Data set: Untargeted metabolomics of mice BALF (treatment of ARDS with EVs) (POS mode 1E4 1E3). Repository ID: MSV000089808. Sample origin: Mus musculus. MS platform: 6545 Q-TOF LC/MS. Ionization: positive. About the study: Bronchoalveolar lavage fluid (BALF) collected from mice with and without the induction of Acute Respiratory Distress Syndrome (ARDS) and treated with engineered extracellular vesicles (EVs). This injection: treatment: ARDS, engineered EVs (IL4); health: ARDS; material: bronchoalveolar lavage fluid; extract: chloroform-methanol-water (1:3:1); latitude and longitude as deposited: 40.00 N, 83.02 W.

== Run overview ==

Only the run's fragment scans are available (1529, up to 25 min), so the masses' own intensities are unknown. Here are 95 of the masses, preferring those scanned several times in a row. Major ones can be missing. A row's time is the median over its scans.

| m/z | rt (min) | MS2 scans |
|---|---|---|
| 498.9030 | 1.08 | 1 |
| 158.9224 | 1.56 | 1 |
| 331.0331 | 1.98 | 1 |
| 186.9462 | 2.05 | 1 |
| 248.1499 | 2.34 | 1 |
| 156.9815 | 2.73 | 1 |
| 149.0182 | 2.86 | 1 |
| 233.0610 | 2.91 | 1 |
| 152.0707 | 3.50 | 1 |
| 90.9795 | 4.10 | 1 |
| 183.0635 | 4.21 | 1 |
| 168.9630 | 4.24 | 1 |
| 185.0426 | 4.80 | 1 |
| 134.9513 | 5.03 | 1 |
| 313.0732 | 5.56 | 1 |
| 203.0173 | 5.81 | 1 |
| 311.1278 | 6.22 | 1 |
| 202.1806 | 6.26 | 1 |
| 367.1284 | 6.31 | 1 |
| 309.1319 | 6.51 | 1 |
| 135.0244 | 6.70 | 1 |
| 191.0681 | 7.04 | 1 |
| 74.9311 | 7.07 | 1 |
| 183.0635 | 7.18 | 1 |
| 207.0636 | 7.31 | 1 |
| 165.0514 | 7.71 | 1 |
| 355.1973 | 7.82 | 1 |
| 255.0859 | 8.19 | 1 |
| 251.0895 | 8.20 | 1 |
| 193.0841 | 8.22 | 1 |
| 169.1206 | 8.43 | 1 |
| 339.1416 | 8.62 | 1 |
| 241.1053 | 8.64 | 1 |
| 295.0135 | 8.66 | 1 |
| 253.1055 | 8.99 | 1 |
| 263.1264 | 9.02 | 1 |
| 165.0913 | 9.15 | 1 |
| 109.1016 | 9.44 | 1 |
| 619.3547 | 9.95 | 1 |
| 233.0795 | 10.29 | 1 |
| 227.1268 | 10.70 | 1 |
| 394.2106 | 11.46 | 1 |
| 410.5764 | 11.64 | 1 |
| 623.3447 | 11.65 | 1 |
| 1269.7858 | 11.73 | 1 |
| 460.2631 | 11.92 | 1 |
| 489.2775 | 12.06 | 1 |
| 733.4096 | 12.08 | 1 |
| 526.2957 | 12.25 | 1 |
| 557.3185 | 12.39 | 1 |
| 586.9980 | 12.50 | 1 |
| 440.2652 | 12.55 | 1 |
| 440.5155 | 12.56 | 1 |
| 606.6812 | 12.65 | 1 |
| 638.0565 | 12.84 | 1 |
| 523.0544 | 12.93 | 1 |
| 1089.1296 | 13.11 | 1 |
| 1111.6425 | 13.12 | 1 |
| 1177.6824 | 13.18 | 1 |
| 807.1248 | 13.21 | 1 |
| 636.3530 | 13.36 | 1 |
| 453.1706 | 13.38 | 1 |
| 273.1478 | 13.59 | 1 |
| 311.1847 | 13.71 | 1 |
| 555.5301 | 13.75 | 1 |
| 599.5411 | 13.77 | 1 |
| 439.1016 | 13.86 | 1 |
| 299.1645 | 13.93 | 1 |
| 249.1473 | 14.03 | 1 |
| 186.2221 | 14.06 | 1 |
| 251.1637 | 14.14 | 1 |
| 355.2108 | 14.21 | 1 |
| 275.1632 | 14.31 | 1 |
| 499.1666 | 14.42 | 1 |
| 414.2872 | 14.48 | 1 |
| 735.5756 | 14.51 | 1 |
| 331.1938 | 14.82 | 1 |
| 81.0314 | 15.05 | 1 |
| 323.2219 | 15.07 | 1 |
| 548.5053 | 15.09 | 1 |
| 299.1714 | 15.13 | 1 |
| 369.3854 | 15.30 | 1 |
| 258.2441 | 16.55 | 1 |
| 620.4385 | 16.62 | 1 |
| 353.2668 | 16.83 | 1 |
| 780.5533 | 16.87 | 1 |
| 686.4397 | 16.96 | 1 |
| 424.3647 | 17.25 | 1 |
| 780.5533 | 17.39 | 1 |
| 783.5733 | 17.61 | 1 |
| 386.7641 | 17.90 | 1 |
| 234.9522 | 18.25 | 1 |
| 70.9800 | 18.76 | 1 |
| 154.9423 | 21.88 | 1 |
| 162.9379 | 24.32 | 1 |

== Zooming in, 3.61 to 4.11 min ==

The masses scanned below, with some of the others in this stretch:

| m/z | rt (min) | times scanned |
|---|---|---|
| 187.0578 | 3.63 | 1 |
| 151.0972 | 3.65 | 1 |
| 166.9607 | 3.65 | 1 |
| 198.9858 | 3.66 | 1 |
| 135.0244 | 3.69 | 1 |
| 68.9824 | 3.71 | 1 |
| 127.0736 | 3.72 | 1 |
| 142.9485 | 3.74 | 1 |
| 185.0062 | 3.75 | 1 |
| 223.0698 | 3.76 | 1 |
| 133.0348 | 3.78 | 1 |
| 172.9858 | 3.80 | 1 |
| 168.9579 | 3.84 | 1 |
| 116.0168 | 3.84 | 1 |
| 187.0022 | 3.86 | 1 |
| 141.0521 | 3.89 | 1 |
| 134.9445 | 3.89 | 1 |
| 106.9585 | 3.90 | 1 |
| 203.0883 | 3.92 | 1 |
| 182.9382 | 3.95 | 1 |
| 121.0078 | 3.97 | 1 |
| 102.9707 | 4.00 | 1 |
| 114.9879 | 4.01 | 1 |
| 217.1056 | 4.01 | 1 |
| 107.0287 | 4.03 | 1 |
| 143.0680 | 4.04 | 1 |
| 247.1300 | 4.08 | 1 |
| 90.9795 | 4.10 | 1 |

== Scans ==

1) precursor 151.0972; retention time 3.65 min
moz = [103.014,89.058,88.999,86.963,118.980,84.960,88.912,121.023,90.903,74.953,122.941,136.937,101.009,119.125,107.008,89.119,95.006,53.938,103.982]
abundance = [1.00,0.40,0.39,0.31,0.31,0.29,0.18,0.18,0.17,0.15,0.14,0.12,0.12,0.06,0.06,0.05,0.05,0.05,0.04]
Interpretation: C6H15O4+; most likely C6H14O4 as [M+H]+. No structure assigned. Much of the strong signal is not assigned to this ion.

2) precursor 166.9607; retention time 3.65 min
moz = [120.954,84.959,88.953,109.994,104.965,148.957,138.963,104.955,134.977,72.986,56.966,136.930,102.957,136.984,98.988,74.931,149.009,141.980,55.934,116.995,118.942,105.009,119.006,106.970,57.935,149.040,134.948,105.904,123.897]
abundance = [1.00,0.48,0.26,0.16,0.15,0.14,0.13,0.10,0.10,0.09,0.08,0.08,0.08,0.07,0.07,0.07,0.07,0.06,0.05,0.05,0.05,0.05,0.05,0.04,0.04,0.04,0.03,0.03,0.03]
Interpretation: Reads as inorganic or metal-containing ion. Estimated probability 0.80.

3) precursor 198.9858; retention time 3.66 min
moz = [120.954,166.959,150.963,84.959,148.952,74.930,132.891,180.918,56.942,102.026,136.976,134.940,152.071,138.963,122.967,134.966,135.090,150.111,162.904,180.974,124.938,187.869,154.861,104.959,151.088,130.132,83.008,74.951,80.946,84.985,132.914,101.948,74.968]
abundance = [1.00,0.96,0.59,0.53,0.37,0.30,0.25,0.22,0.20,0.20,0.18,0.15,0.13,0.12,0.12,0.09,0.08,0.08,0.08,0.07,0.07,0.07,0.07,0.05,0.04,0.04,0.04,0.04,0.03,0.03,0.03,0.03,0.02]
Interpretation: Reads as inorganic or metal-containing ion. This scan alone may not settle the call. Estimated probability 0.78.

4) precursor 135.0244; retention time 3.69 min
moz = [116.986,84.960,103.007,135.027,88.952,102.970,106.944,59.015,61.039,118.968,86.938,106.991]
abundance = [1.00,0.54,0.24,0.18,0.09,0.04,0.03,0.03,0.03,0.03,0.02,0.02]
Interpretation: Reads as inorganic or metal-containing ion. Estimated probability 0.80.

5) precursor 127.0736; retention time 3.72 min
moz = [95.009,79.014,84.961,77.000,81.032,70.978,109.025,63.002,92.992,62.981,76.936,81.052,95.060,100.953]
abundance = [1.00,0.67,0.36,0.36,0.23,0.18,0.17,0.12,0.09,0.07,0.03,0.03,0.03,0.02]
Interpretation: Ion formula C5H12NaO2+; adduct and structure open. This ion alone may not settle the call. Much of the strong signal is not assigned to this ion.

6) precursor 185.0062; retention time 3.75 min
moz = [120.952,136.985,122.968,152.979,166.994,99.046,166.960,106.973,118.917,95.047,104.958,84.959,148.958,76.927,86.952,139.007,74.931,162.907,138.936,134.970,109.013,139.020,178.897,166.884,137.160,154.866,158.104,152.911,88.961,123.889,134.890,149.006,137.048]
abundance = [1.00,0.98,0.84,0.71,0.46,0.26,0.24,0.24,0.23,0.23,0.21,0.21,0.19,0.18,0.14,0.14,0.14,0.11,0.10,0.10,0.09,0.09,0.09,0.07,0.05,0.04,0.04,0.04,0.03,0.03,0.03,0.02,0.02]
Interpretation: Reads as inorganic or metal-containing ion. Estimated probability 0.80.

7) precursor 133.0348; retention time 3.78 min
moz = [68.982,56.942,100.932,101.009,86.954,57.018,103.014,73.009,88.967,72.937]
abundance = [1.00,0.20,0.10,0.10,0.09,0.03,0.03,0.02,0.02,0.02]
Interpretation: Reads as magnesium adduct ion (MgC3H9O4+). Estimated probability 0.74.

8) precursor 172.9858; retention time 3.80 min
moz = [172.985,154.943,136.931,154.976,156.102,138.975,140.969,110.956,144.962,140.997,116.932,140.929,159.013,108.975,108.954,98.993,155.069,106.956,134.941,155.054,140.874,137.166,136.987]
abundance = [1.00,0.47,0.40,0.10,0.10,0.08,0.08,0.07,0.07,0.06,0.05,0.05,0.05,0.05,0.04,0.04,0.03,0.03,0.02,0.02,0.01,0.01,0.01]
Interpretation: Reads as inorganic or metal-containing ion. Estimated probability 0.80.

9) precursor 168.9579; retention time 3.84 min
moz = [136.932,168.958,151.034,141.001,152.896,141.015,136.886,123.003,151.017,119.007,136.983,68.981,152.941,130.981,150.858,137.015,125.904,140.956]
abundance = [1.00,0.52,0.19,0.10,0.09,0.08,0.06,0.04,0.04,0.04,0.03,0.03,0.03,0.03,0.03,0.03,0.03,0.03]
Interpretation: Reads as inorganic or metal-containing ion. This scan alone may not settle the call. Estimated probability 0.78.

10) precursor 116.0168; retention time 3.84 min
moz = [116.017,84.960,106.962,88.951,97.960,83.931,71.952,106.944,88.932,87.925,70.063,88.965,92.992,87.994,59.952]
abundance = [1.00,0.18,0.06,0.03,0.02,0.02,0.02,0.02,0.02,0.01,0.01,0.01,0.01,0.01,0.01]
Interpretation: Ion formula probably C4H6NOS+.

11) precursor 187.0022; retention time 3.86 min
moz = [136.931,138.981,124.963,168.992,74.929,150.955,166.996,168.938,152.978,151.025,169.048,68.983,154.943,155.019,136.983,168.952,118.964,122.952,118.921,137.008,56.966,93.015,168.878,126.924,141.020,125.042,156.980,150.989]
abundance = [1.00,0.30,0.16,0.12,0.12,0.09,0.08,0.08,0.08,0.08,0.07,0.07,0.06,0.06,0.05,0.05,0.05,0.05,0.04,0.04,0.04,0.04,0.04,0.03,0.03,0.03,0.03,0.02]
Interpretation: Ion formula probably C5H4ClN4O2+. Much of the strong signal is not assigned to this ion.

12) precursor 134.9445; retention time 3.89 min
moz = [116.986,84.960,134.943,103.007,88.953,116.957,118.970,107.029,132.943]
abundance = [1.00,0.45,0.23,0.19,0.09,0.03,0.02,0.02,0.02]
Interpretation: Reads as inorganic or metal-containing ion. Estimated probability 0.80.

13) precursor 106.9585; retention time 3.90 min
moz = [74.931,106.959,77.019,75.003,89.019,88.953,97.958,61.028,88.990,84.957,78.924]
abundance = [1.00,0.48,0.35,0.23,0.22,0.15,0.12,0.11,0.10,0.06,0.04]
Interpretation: Precursor loses CH4O to 74.931.

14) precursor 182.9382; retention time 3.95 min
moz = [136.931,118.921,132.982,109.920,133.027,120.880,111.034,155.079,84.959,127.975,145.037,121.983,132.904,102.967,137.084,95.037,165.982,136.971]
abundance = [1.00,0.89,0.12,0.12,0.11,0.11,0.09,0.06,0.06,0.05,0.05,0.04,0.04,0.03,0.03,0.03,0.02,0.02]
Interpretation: Reads as inorganic or metal-containing ion. Estimated probability 0.80.

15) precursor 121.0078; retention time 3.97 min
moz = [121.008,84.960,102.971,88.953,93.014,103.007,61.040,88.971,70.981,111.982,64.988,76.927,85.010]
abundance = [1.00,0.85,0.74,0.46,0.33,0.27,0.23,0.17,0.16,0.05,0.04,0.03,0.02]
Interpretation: Reads as inorganic or metal-containing ion. Estimated probability 0.80.

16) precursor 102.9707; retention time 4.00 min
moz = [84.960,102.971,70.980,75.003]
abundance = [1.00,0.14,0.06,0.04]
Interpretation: Reads as inorganic or metal-containing ion. Estimated probability 0.80.

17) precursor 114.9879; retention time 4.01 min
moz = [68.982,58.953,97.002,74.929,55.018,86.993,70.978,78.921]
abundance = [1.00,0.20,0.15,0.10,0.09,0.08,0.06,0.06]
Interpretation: Reads as inorganic or metal-containing ion. Estimated probability 0.80.

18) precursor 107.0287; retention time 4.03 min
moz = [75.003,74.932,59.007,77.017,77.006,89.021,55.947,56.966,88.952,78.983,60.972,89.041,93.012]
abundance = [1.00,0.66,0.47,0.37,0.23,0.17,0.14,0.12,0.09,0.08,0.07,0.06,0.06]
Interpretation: Precursor loses CH2O to 77.017, CH4O to 75.003.

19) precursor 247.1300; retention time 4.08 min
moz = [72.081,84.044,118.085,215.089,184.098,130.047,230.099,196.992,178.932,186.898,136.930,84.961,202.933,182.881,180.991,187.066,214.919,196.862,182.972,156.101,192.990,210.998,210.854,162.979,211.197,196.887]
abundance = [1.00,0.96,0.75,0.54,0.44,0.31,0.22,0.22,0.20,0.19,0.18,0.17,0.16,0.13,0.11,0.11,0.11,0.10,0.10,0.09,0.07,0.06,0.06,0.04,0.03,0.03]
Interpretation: Ion formula probably C10H19N2O5+. This scan alone may not settle the call.

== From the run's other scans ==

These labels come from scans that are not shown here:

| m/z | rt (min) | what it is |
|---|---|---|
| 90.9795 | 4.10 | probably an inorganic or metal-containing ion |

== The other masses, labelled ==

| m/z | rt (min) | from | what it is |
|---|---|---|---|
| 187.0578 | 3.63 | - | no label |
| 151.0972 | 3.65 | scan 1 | probably C6H14O4 [M+H]+ (the spectrum may be mixed) |
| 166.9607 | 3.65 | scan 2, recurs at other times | probably an inorganic or metal-containing ion (perhaps background, or a peak's tail) |
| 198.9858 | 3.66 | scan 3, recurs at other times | probably an inorganic or metal-containing ion (perhaps background, or a peak's tail) |
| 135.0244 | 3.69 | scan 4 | probably an inorganic or metal-containing ion |
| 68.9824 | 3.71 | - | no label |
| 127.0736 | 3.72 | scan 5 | probably C5H12NaO2+ (the spectrum may be mixed) |
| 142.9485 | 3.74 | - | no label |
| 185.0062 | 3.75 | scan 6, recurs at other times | probably an inorganic or metal-containing ion (perhaps background, or a peak's tail) |
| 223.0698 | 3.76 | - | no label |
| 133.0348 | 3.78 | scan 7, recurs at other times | probably a magnesium adduct ion (perhaps background, or a peak's tail) |
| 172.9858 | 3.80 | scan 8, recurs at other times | probably an inorganic or metal-containing ion (perhaps background, or a peak's tail) |
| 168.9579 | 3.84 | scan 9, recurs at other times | probably an inorganic or metal-containing ion (perhaps background, or a peak's tail) |
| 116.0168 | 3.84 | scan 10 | tentatively C4H6NOS+ |
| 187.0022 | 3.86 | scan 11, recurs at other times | tentatively C5H4ClN4O2+ (the spectrum may be mixed) (perhaps background, or a peak's tail) |
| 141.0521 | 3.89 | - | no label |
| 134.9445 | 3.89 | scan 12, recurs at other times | probably an inorganic or metal-containing ion (perhaps background, or a peak's tail) |
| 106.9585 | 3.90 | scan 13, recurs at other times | no label (perhaps background, or a peak's tail) |
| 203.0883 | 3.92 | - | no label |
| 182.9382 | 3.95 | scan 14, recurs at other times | probably an inorganic or metal-containing ion (perhaps background, or a peak's tail) |
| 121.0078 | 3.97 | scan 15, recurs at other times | probably an inorganic or metal-containing ion (perhaps background, or a peak's tail) |
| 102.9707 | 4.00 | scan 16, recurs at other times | probably an inorganic or metal-containing ion (perhaps background, or a peak's tail) |
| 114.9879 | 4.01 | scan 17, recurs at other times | probably an inorganic or metal-containing ion (perhaps background, or a peak's tail) |
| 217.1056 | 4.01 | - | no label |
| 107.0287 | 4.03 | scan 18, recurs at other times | no label (perhaps background, or a peak's tail) |
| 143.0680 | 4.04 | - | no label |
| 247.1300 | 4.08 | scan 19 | tentatively C10H19N2O5+ |